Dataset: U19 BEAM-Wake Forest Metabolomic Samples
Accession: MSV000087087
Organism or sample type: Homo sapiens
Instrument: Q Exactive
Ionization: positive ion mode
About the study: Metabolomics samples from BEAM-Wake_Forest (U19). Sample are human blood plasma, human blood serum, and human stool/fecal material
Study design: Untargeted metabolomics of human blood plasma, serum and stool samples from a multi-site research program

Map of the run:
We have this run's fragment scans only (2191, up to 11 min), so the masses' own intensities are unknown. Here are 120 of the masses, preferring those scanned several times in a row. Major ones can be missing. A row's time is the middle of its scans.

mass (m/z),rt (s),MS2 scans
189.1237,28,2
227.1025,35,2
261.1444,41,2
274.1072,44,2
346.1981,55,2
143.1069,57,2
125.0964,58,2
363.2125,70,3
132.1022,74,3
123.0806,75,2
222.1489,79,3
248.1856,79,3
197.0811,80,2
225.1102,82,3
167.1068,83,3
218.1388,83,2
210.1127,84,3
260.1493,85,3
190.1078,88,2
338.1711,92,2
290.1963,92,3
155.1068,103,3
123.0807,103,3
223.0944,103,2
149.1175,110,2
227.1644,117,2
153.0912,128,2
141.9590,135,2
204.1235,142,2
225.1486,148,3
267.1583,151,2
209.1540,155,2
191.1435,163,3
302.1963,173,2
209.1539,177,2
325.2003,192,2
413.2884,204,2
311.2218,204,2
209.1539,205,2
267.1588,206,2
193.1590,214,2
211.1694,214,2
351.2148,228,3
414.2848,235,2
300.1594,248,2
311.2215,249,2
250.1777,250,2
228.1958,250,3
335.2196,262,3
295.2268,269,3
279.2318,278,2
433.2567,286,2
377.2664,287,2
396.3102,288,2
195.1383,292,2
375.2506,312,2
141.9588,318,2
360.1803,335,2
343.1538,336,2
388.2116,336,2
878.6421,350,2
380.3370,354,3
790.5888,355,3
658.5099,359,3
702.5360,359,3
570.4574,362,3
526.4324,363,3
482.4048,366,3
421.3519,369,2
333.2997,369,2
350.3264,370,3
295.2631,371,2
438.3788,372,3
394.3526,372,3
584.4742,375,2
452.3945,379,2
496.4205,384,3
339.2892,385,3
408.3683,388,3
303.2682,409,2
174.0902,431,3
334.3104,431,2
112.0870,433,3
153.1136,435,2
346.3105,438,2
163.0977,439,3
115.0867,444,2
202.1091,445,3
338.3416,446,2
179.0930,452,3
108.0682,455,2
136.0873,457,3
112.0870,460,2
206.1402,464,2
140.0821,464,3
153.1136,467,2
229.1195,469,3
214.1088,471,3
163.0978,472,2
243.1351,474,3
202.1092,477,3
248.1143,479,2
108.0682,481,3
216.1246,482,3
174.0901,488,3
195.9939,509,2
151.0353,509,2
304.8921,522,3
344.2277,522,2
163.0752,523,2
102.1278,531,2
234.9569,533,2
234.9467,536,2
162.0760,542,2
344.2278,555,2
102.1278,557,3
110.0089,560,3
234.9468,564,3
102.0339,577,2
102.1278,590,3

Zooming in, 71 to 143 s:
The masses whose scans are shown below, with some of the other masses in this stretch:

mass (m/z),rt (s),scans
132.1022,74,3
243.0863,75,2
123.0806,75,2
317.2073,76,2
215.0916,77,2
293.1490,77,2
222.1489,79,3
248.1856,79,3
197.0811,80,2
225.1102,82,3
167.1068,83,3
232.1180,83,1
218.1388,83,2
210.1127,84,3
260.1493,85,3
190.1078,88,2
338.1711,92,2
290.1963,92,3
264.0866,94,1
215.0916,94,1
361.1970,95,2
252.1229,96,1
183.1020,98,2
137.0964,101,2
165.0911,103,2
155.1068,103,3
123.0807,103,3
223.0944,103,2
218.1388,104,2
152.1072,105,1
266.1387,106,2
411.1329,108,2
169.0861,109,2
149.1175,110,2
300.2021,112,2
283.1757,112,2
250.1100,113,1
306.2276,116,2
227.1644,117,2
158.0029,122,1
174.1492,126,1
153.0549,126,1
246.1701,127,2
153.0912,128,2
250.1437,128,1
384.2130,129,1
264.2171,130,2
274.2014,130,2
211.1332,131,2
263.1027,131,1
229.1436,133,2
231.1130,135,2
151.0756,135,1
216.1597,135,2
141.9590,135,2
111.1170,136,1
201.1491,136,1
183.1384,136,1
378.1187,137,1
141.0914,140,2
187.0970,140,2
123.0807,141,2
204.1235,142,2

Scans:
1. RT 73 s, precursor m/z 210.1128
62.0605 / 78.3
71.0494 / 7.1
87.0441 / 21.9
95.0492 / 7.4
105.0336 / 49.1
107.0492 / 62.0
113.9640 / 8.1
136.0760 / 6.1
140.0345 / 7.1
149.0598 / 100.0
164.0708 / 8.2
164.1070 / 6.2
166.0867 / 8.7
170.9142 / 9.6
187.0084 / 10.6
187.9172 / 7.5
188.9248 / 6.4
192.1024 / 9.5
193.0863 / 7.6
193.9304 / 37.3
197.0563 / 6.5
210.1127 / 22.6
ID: The ion is C11H16NO3+. Confidence 0.99.
Peaks:
62.0605 C2H8NO+
71.0494 C4H7O+
87.0441 C4H7O2+
95.0492 C6H7O+
105.0336 C7H5O+
107.0492 C7H7O+
136.0760 C8H10NO+ (loss of C3H6O2)
140.0345 C6H6NO3+ (loss of C5H10)
149.0598 C9H9O2+ (loss of C2H7NO)
164.0708 C9H10NO2+ (loss of C2H6O)
164.1070 C10H14NO+ (loss of CH2O2)
166.0867 C9H12NO2+ (loss of C2H4O)
192.1024 C11H14NO2+ (loss of H2O)
193.0863 C11H13O3+ (loss of NH3)
210.1127 precursor
Chance of each structure for C11H15NO3 [M+H]+:
NCCOC(=O)CCc1ccccc1O (0.06)
N-(2-hydroxyethyl)-3-(4-hydroxyphenyl)propanamide, O=C(CCc1ccc(O)cc1)NCCO (0.05)
N-(2-hydroxyethyl)-3-(2-hydroxyphenyl)propanamide, O=C(CCc1ccccc1O)NCCO (0.04)
something else (0.85)

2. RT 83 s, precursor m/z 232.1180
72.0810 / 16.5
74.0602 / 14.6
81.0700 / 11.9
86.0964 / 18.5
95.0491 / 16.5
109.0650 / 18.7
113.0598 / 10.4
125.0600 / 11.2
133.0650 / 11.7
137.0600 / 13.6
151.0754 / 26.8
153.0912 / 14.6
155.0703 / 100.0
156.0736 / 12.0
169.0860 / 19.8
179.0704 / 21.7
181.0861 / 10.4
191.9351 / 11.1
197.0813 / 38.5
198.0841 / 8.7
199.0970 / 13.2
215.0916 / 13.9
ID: Likely formula C10H14O5 ([M+NH4]+, ion C10H18NO5+). Confidence 0.91.
Peaks:
81.0700 C6H9+
95.0491 C6H7O+
109.0650 C7H9O+
113.0598 C6H9O2+
125.0600 C7H9O2+
133.0650 C9H9O+
137.0600 C8H9O2+
151.0754 C9H11O2+
153.0912 C9H13O2+ (loss of CH5NO3)
155.0703 C8H11O3+ (loss of C2H7NO2)
169.0860 C9H13O3+ (loss of CH5NO2)
179.0704 C10H11O3+ (loss of 2 H2O + NH3)
197.0813 C10H13O4+ (loss of H2O + NH3)
215.0916 C10H15O5+ (loss of NH3)

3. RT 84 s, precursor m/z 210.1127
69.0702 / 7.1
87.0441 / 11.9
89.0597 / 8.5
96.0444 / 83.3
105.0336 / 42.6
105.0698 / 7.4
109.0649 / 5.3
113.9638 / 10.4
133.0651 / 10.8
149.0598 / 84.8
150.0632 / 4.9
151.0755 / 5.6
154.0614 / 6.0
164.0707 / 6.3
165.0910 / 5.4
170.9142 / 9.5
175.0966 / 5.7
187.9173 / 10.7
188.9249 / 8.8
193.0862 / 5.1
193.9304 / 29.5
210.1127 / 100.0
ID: The ion is C11H16NO3+. Confidence 0.96.
Peaks:
69.0702 C5H9+
87.0441 C4H7O2+
96.0444 C5H6NO+
105.0336 C7H5O+
105.0698 C8H9+
109.0649 C7H9O+
133.0651 C9H9O+ (loss of C2H7NO2)
149.0598 C9H9O2+ (loss of C2H7NO)
151.0755 C9H11O2+ (loss of C2H5NO)
164.0707 C9H10NO2+ (loss of C2H6O)
165.0910 C10H13O2+ (loss of CH3NO)
193.0862 C11H13O3+ (loss of NH3)
210.1127 precursor
Chance of each structure for C11H15NO3 [M+H]+:
N,N-bis(2-hydroxyethyl)benzamide, O=C(c1ccccc1)N(CCO)CCO (0.22)
something else (0.78)

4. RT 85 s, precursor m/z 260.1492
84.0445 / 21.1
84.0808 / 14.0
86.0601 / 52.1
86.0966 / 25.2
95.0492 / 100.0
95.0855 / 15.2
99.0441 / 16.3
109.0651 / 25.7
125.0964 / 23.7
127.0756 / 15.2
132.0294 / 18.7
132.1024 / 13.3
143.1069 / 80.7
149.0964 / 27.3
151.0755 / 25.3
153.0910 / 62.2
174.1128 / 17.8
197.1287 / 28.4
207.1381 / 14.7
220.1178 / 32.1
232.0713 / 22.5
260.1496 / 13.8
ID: The ion is C12H22NO5+. Confidence 0.99.
Peaks:
84.0445 C4H6NO+
84.0808 C5H10N+
86.0601 C4H8NO+
86.0966 C5H12N+
95.0492 C6H7O+
95.0855 C7H11+
99.0441 C5H7O2+
109.0651 C7H9O+
125.0964 C8H13O+
127.0756 C7H11O2+
132.0294 C4H6NO4+
132.1024 C6H14NO2+
143.1069 C8H15O2+
149.0964 C10H13O+
151.0755 C9H11O2+
153.0910 C9H13O2+
174.1128 C8H16NO3+ (loss of C4H6O2)
220.1178 C9H18NO5+ (loss of C3H4)
260.1496 precursor

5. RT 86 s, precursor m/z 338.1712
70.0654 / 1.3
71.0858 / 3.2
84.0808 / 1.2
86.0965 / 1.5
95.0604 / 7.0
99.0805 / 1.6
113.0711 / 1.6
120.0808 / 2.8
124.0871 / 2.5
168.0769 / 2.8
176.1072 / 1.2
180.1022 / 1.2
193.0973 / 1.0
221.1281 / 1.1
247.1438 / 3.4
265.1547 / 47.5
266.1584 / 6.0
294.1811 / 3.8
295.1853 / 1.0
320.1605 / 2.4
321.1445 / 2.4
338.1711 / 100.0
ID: Ion formula probably C16H24N3O5+. Confidence 0.66.
Peaks:
71.0858 C5H11+
95.0604 C5H7N2+
120.0808 C8H10N+
124.0871 C6H10N3+
168.0769 C7H10N3O2+
247.1438 C14H19N2O2+ (loss of C2H5NO3)
265.1547 C14H21N2O3+ (loss of C2H3NO2)
294.1811 C15H24N3O3+ (loss of CO2)
320.1605 C16H22N3O4+ (loss of H2O)
321.1445 C16H21N2O5+ (loss of NH3)
338.1711 precursor

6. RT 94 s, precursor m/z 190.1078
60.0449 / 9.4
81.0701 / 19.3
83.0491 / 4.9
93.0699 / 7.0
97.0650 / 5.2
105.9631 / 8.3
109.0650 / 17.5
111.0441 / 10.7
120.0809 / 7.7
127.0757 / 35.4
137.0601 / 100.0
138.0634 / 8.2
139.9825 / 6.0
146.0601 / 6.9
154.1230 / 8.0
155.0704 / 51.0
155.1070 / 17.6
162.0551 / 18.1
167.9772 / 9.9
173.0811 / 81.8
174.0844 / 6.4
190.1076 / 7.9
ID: The ion is C8H16NO4+. Confidence 1.00.
Peaks:
81.0701 C6H9+
83.0491 C5H7O+
93.0699 C7H9+
97.0650 C6H9O+ (loss of C2H7NO3)
109.0650 C7H9O+
111.0441 C6H7O2+
127.0757 C7H11O2+ (loss of CH5NO2)
137.0601 C8H9O2+ (loss of 2 H2O + NH3)
155.0704 C8H11O3+ (loss of H2O + NH3)
173.0811 C8H13O4+ (loss of NH3)
190.1076 precursor

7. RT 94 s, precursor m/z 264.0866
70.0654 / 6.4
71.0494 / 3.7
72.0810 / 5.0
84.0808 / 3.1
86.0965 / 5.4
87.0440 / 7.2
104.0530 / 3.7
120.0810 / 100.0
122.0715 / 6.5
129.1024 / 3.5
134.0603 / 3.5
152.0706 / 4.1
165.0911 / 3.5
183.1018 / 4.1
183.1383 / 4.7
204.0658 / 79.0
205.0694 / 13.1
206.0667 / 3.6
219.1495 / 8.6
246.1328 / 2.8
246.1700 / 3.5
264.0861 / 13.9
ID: Ion formula probably C13H14NO5+. Confidence 0.72.
Peaks:
70.0654 C4H8N+
87.0440 C4H7O2+
120.0810 C8H10N+
152.0706 C8H10NO2+
204.0658 C11H10NO3+ (loss of C2H4O2)
264.0861 precursor
Chance of each structure for C13H13NO5 [M+H]+:
O=C(O)C=CC(=O)NC(Cc1ccccc1)C(=O)O (0.11)
something else (0.89)

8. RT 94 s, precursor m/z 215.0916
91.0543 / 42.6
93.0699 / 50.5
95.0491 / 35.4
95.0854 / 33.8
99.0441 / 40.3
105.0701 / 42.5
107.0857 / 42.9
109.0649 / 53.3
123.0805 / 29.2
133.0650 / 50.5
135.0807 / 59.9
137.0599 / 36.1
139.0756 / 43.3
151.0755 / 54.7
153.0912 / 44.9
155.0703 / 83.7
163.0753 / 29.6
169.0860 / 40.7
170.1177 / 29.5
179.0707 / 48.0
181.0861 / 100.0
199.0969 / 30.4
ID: C10H15O5+ fits the precursor's mass; [M+H]+ of C10H14O5. Structure not assigned.
Peaks:
91.0543 C7H7+
93.0699 C7H9+
95.0491 C6H7O+
95.0854 C7H11+
99.0441 C5H7O2+
105.0701 C8H9+
107.0857 C8H11+
109.0649 C7H9O+
123.0805 C8H11O+ (loss of C2H4O4)
133.0650 C9H9O+
135.0807 C9H11O+ (loss of CH4O4)
137.0599 C8H9O2+ (loss of C2H6O3)
139.0756 C8H11O2+ (loss of C2H4O3)
151.0755 C9H11O2+ (loss of CH2O2 + H2O)
153.0912 C9H13O2+ (loss of CH2O3)
155.0703 C8H11O3+ (loss of C2H4O2)
169.0860 C9H13O3+ (loss of CH2O2)
179.0707 C10H11O3+ (loss of 2 H2O)

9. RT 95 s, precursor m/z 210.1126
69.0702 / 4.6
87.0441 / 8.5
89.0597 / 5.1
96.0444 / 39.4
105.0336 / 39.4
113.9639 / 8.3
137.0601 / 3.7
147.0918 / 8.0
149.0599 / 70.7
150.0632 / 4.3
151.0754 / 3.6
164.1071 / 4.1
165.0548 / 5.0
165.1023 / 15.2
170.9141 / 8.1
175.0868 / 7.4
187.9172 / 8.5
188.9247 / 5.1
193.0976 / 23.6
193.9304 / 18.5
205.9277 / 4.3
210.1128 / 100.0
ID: The ion is C11H16NO3+. Confidence 0.93.
Peaks:
69.0702 C5H9+
87.0441 C4H7O2+
96.0444 C5H6NO+
105.0336 C7H5O+
137.0601 C8H9O2+ (loss of C3H7NO)
149.0599 C9H9O2+ (loss of C2H7NO)
151.0754 C9H11O2+ (loss of C2H5NO)
164.1071 C10H14NO+ (loss of CH2O2)
165.0548 C9H9O3+ (loss of C2H7N)
210.1128 precursor

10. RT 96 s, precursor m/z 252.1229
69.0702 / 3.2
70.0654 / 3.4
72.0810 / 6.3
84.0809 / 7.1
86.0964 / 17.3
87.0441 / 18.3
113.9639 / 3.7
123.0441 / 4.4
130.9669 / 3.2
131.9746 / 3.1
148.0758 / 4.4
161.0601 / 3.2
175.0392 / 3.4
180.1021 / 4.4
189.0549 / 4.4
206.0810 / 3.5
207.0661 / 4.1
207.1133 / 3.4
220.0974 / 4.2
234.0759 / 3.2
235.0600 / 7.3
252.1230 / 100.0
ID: The ion is C13H18NO4+. Confidence 0.98.
Peaks:
69.0702 C5H9+
70.0654 C4H8N+
72.0810 C4H10N+
84.0809 C5H10N+
86.0964 C5H12N+
87.0441 C4H7O2+
123.0441 C7H7O2+
148.0758 C9H10NO+
161.0601 C10H9O2+ (loss of C3H9NO2)
175.0392 C10H7O3+
180.1021 C10H14NO2+ (loss of C3H4O2)
189.0549 C11H9O3+
206.0810 C11H12NO3+ (loss of C2H6O)
207.0661 C11H11O4+ (loss of C2H7N)
220.0974 C12H14NO3+ (loss of CH4O)
252.1230 precursor

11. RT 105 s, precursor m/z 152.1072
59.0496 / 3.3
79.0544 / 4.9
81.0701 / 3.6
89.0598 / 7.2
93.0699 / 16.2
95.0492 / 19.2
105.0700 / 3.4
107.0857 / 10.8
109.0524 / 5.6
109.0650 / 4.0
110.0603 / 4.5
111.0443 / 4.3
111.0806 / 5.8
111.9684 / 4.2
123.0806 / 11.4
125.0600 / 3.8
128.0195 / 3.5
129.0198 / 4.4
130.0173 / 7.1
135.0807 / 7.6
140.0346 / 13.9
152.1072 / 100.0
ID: The ion is C9H14NO+. Confidence 0.99.
Peaks:
59.0496 C3H7O+ (loss of C6H7N)
79.0544 C6H7+ (loss of C3H7NO)
81.0701 C6H9+ (loss of C3H5NO)
93.0699 C7H9+ (loss of C2H5NO)
95.0492 C6H7O+ (loss of C3H7N)
105.0700 C8H9+ (loss of CH5NO)
107.0857 C8H11+ (loss of CH3NO)
109.0524 C6H7NO+•
109.0650 C7H9O+ (loss of C2H5N)
110.0603 C6H8NO+ (loss of C3H6)
111.0806 C7H11O+ (loss of C2H3N)
123.0806 C8H11O+ (loss of CH3N)
135.0807 C9H11O+ (loss of NH3)
152.1072 precursor

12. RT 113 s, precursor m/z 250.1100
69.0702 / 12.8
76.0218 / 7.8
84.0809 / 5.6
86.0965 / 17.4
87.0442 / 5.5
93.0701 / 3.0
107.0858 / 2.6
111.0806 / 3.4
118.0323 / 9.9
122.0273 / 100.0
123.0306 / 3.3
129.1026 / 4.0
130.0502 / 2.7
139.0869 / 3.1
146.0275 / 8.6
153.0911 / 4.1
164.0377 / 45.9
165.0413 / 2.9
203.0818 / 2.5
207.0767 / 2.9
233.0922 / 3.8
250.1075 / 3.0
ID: Likely formula C10H19NO4S ([M+H]+, ion C10H20NO4S+). Confidence 0.94. Class: Carboxylic acids and derivatives.
Peaks:
69.0702 C5H9+
76.0218 C2H6NS+
84.0809 C5H10N+
86.0965 C5H12N+
87.0442 C4H7O2+
118.0323 C4H8NOS+
122.0273 C3H8NO2S+
146.0275 C5H8NO2S+
153.0911 C9H13O2+
164.0377 C5H10NO3S+ (loss of C5H10O)
Chance of each structure for C10H19NO4S [M+H]+:
N-acetylfelinine*, CC(=O)NC(CSC(C)(C)CCO)C(=O)O (0.17)
CC(=O)NC(CSCCC(C)(C)O)C(=O)O (0.04)
something else (0.79)

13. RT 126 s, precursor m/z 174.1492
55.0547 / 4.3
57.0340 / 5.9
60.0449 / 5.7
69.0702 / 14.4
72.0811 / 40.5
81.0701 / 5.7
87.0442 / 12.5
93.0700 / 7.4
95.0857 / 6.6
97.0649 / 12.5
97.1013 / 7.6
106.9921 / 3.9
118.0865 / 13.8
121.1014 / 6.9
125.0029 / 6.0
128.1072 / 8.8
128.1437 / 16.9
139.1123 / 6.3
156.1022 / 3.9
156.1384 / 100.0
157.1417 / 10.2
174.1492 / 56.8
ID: Level 3: related to the [M+H]+ ion of Allyl hexanoate, C=CCOC(=O)CCCCC, with +H3N (+17.0265 Da). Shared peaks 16, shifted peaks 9. That gives C9H20NO2+. The scaffold is a hypothesis.
Peaks:
55.0547 C4H7+
57.0340 C3H5O+
60.0449 C2H6NO+
69.0702 C5H9+
72.0811 C4H10N+
81.0701 C6H9+
87.0442 C4H7O2+ (loss of C5H13N)
93.0700 C7H9+
95.0857 C7H11+
97.0649 C6H9O+
97.1013 C7H13+ (loss of C2H7NO2)
118.0865 C5H12NO2+ (loss of C4H8)
121.1014 C9H13+ (loss of 2 H2O + NH3)
128.1072 C7H14NO+ (loss of C2H6O)
128.1437 C8H18N+ (loss of CH2O2)
139.1123 C9H15O+ (loss of H2O + NH3)
156.1384 C9H18NO+ (loss of H2O)
174.1492 precursor

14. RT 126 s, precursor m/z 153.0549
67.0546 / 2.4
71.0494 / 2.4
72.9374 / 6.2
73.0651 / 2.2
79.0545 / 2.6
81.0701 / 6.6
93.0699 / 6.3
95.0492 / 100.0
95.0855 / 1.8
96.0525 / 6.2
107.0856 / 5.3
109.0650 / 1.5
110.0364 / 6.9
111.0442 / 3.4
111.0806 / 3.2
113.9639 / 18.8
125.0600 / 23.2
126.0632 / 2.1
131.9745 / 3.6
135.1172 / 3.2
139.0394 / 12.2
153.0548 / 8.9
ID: The ion is C8H9O3+. Confidence 1.00.
Peaks:
81.0701 C6H9+ (loss of C2O3)
95.0492 C6H7O+ (loss of C2H2O2)
125.0600 C7H9O2+ (loss of CO)
139.0394 C7H7O3+ (loss of CH2)
153.0548 precursor

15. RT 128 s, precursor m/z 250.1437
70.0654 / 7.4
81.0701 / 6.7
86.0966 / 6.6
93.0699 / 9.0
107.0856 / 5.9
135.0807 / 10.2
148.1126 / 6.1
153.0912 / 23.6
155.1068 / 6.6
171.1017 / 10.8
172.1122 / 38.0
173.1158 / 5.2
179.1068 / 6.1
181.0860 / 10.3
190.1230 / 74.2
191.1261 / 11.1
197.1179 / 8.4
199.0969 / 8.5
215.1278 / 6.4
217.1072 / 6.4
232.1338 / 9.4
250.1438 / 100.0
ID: The ion is C14H20NO3+. Confidence 0.98.
Peaks:
70.0654 C4H8N+
81.0701 C6H9+
86.0966 C5H12N+
93.0699 C7H9+
107.0856 C8H11+
135.0807 C9H11O+
148.1126 C10H14N+
153.0912 C9H13O2+ (loss of C5H7NO)
155.1068 C9H15O2+ (loss of C5H5NO)
171.1017 C9H15O3+ (loss of C5H5N)
172.1122 C12H14N+ (loss of C2H6O3)
179.1068 C11H15O2+ (loss of C3H5NO)
181.0860 C10H13O3+ (loss of C4H7N)
190.1230 C12H16NO+ (loss of C2H4O2)
197.1179 C11H17O3+ (loss of C3H3N)
232.1338 C14H18NO2+ (loss of H2O)
250.1438 precursor

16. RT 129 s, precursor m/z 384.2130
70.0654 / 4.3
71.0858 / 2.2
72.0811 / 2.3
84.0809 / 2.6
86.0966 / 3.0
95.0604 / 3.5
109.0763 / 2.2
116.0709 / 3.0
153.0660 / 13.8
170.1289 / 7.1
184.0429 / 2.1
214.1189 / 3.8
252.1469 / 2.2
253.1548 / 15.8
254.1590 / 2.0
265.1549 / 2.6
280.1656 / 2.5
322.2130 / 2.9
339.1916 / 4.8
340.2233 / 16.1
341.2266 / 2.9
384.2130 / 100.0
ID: C18H30N3O6+ fits the precursor's mass; [M+H]+ of C18H29N3O6. Structure not assigned.
Peaks:
70.0654 C4H8N+
71.0858 C5H11+
72.0811 C4H10N+
84.0809 C5H10N+
86.0966 C5H12N+
95.0604 C5H7N2+
109.0763 C6H9N2+
116.0709 C5H10NO2+
153.0660 C7H9N2O2+
170.1289 C8H16N3O+
214.1189 C9H16N3O3+
252.1469 C13H20N2O3+•
253.1548 C13H21N2O3+
265.1549 C14H21N2O3+
280.1656 C14H22N3O3+
322.2130 C17H28N3O3+ (loss of CH2O3)
339.1916 C17H27N2O5+ (loss of CH3NO)
340.2233 C17H30N3O4+ (loss of CO2)
384.2130 precursor

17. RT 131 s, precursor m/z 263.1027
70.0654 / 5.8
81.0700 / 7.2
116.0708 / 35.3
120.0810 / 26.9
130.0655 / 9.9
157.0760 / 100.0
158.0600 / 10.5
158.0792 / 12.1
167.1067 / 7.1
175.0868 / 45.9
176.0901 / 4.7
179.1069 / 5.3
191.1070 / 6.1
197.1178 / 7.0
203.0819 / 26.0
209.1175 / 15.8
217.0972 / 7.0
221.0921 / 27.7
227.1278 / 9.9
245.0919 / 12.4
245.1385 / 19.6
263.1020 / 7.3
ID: Likely formula C13H14N2O4 ([M+H]+, ion C13H15N2O4+). Confidence 0.94. Class: Indoles and derivatives.
Peaks:
70.0654 C4H8N+
81.0700 C6H9+
116.0708 C5H10NO2+
120.0810 C8H10N+
130.0655 C9H8N+
157.0760 C10H9N2+
158.0600 C10H8NO+
167.1067 C10H15O2+ (loss of C3N2O2)
175.0868 C10H11N2O+ (loss of C3H4O3)
179.1069 C11H15O2+ (loss of C2N2O2)
191.1070 C12H15O2+ (loss of CN2O2)
203.0819 C11H11N2O2+ (loss of C2H4O2)
217.0972 C12H13N2O2+ (loss of CH2O2)
221.0921 C11H13N2O3+ (loss of C2H2O)
245.0919 C13H13N2O3+ (loss of H2O)
263.1020 precursor
Chance of each structure for C13H14N2O4 [M+H]+:
CC(=O)N1C(C(=O)O)CC2(O)c3ccccc3NC12 (0.40)
2-acetamido-3-(2-oxo-1,3-dihydroindol-3-yl)propanoic acid, CC(=O)NC(CC1C(=O)Nc2ccccc21)C(=O)O (0.16)
something else (0.44)

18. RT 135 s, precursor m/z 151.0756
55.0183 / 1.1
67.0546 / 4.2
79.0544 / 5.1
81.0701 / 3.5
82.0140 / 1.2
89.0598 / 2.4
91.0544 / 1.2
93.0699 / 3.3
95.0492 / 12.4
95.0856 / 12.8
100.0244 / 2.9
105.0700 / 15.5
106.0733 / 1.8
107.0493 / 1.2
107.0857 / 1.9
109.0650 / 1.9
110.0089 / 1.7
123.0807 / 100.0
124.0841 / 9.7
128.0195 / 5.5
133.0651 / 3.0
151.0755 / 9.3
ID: The ion is C9H11O2+. Confidence 1.00.
Peaks:
67.0546 C5H7+ (loss of C4H4O2)
79.0544 C6H7+ (loss of C3H4O2)
95.0492 C6H7O+ (loss of C3H4O)
95.0856 C7H11+ (loss of C2O2)
105.0700 C8H9+ (loss of CH2O2)
123.0807 C8H11O+ (loss of CO)
151.0755 precursor
Chance of each structure for C9H12O3 [M+H-H2O]+:
4-(cyclopenten-1-yl)-4-oxobutanoic acid, O=C(O)CCC(=O)C1=CCCC1 (0.12)
3-(4-oxocyclohex-2-en-1-yl)propanoic acid, O=C(O)CCC1C=CC(=O)CC1 (0.08)
something else (0.80)

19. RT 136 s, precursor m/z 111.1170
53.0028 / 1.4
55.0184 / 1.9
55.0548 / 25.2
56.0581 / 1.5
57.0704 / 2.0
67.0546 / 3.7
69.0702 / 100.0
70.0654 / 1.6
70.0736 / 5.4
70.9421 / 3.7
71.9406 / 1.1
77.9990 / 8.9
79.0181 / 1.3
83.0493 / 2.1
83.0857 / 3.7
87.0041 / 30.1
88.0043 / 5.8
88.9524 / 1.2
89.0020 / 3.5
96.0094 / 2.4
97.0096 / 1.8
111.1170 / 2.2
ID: The ion is C8H15+. Confidence 0.99.
Peaks:
55.0548 C4H7+ (loss of C4H8)
69.0702 C5H9+ (loss of C3H6)
111.1170 precursor

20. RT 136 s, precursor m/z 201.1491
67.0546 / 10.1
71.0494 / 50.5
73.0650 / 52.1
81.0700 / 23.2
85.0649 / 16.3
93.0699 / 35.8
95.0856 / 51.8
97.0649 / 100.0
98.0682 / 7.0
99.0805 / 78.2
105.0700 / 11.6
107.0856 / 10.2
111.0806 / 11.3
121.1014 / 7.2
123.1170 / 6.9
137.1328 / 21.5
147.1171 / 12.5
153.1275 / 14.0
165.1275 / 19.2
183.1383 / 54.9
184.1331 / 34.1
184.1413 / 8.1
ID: The ion is C11H21O3+. Confidence 1.00.
Peaks:
67.0546 C5H7+
71.0494 C4H7O+
73.0650 C4H9O+
81.0700 C6H9+
85.0649 C5H9O+
93.0699 C7H9+
95.0856 C7H11+
97.0649 C6H9O+
99.0805 C6H11O+
105.0700 C8H9+
107.0856 C8H11+
111.0806 C7H11O+ (loss of C4H10O2)
121.1014 C9H13+
123.1170 C9H15+ (loss of C2H6O3)
137.1328 C10H17+ (loss of CH2O2 + H2O)
147.1171 C11H15+ (loss of 3 H2O)
153.1275 C10H17O+ (loss of CH4O2)
165.1275 C11H17O+ (loss of 2 H2O)
183.1383 C11H19O2+ (loss of H2O)

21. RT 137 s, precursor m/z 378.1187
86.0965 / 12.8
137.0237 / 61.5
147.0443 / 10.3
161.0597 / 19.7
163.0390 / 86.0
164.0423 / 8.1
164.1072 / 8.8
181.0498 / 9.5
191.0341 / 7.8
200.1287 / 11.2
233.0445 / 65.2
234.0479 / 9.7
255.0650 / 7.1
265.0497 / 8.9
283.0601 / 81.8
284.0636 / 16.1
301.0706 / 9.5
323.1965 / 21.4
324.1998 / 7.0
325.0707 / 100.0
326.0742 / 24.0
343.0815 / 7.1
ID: Likely formula C18H16O8 ([M+NH4]+, ion C18H20NO8+). Confidence 0.98.
Peaks:
137.0237 C7H5O3+
147.0443 C9H7O2+
161.0597 C10H9O2+
163.0390 C9H7O3+
164.1072 C10H14NO+
181.0498 C9H9O4+
191.0341 C10H7O4+
233.0445 C12H9O5+
255.0650 C15H11O4+
265.0497 C16H9O4+
283.0601 C16H11O5+
301.0706 C16H13O6+ (loss of C2H7NO2)
325.0707 C18H13O6+ (loss of 2 H2O + NH3)
343.0815 C18H15O7+ (loss of H2O + NH3)
Chance of each structure for C18H16O8 [M+NH4]+:
O=C(O)C1C(c2ccc(O)c(O)c2)C(C(=O)O)C1c1ccc(O)c(O)c1 (0.06)
O=C(O)CC(C(=Cc1ccc(O)c(O)c1)C(=O)O)c1ccc(O)c(O)c1 (in silico) (0.05)
something else (0.89)

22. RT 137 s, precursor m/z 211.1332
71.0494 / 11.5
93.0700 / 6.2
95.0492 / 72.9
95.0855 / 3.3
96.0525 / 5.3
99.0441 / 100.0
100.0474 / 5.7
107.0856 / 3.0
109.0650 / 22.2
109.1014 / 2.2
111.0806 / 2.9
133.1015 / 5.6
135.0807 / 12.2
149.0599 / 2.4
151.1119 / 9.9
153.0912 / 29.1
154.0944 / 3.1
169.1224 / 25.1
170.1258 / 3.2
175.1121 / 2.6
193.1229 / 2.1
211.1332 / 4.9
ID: The ion is C12H19O3+. Confidence 1.00.
Peaks:
71.0494 C4H7O+
93.0700 C7H9+
95.0492 C6H7O+
99.0441 C5H7O2+
109.0650 C7H9O+
133.1015 C10H13+ (loss of C2H6O3)
135.0807 C9H11O+ (loss of C3H8O2)
151.1119 C10H15O+ (loss of C2H4O2)
153.0912 C9H13O2+ (loss of C3H6O)
169.1224 C10H17O2+ (loss of C2H2O)
211.1332 precursor

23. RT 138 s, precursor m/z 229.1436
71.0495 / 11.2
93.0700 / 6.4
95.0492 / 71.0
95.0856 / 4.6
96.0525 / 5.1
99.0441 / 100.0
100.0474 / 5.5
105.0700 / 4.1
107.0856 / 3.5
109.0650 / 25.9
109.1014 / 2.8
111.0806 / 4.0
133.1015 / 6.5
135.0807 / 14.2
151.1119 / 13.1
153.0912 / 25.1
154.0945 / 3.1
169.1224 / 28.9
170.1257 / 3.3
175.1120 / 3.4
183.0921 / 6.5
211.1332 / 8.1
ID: Likely formula C12H20O4 ([M+H]+, ion C12H21O4+). Confidence 0.96.
Peaks:
71.0495 C4H7O+
93.0700 C7H9+
95.0492 C6H7O+
95.0856 C7H11+
99.0441 C5H7O2+
105.0700 C8H9+
109.0650 C7H9O+
133.1015 C10H13+
135.0807 C9H11O+
151.1119 C10H15O+ (loss of C2H6O3)
153.0912 C9H13O2+ (loss of C3H8O2)
169.1224 C10H17O2+ (loss of C2H4O2)
211.1332 C12H19O3+ (loss of H2O)

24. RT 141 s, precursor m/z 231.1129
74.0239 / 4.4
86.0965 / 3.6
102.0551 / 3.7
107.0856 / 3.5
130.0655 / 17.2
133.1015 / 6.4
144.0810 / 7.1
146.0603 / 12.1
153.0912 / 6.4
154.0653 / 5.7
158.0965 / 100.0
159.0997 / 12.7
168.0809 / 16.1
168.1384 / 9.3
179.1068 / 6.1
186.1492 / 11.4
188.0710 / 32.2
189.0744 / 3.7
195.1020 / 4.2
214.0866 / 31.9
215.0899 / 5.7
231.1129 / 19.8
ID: Level 3: C13H14N2O2 | [M+H]+ | Tetrahydroharman-3-carboxylic acid or isomer | CC1NC(C(=O)O)Cc2c1[nH]c1ccccc21.
Peaks:
74.0239 C2H4NO2+
102.0551 C4H8NO2+
130.0655 C9H8N+
144.0810 C10H10N+ (loss of C3H5NO2)
146.0603 C9H8NO+ (loss of C4H7NO)
154.0653 C11H8N+ (loss of C2H7NO2)
158.0965 C11H12N+ (loss of C2H3NO2)
168.0809 C12H10N+ (loss of CH5NO2)
188.0710 C11H10NO2+ (loss of C2H5N)
214.0866 C13H12NO2+ (loss of NH3)
231.1129 precursor

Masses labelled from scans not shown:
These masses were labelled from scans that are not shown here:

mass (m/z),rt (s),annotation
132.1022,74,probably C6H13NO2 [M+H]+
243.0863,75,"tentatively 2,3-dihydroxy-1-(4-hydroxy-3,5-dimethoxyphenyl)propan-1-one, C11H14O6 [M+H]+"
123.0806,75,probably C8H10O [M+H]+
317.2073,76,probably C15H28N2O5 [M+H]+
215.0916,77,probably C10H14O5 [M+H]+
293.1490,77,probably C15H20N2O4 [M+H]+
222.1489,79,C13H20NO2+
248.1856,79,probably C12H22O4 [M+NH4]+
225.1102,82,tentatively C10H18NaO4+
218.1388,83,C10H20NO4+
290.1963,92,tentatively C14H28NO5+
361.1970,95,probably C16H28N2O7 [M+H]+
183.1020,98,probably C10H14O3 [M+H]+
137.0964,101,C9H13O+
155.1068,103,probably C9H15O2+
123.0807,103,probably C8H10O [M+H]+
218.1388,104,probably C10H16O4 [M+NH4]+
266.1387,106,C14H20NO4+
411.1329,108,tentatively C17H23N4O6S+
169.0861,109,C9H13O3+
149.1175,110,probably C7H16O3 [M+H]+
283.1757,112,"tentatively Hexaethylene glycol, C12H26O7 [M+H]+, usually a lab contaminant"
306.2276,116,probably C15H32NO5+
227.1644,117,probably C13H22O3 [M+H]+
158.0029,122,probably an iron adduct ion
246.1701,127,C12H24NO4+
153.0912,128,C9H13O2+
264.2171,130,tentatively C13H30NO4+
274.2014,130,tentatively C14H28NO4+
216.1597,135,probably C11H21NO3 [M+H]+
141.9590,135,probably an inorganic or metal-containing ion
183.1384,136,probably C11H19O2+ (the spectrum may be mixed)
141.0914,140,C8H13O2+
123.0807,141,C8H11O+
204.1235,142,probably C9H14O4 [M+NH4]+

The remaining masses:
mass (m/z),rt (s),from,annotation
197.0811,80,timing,probably [M+H-H2O]+ of the molecule that gives 232.1180 (C10H14O5)
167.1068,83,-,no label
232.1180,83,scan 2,probably C10H14O5 [M+NH4]+
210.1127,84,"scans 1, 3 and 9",C11H16NO3+
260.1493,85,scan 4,C12H22NO5+
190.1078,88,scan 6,C8H16NO4+
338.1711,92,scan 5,tentatively C16H24N3O5+
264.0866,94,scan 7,tentatively C13H14NO5+
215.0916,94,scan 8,probably C10H14O5 [M+H]+
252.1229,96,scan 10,C13H18NO4+
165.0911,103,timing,probably [M+H-H2O]+ of the molecule that gives 183.1020 (C10H14O3)
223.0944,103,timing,probably [M+Na]+ of the molecule that gives 218.1388 (C10H16O4)
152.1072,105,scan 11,C9H14NO+
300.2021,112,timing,"probably [M+NH4]+ of the molecule that gives 283.1757 (tentatively Hexaethylene glycol), usually a lab contaminant"
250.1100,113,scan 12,probably C10H19NO4S [M+H]+
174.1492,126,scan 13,C9H20NO2+
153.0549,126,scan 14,C8H9O3+
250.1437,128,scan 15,C14H20NO3+
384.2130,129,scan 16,probably C18H29N3O6 [M+H]+
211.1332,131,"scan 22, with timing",probably [M+H-H2O]+ of the molecule that gives 229.1436 (C12H20O4)
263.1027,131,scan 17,probably C13H14N2O4 [M+H]+
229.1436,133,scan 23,probably C12H20O4 [M+H]+
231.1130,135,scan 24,"tentatively Tetrahydroharman-3-carboxylic acid or an isomer, C13H14N2O2 [M+H]+"
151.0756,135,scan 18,C9H11O2+
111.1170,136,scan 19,C8H15+
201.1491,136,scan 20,C11H21O3+
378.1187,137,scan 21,probably C18H16O8 [M+NH4]+
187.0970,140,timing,probably [M+H]+ of the molecule that gives 204.1235 (C9H14O4)

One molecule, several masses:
- At 83 s, 2 masses probably come from one molecule, C10H14O5: 232.1180 [M+NH4]+ and 197.0811 [M+H-H2O]+.
- At 98 s, 2 masses probably come from one molecule, C10H14O3: 183.1020 [M+H]+ and 165.0911 [M+H-H2O]+.
- At 104 s, 2 masses probably come from one molecule, C10H16O4: 218.1388 [M+NH4]+ and 223.0944 [M+Na]+.
- At 112 s, 2 masses probably come from one molecule, tentatively Hexaethylene glycol (C12H26O7), usually a lab contaminant: 283.1757 [M+H]+ and 300.2021 [M+NH4]+.
- At 133 s, 2 masses probably come from one molecule, C12H20O4: 229.1436 [M+H]+ and 211.1332 [M+H-H2O]+.
- At 142 s, 2 masses probably come from one molecule, C9H14O4: 204.1235 [M+NH4]+ and 187.0970 [M+H]+.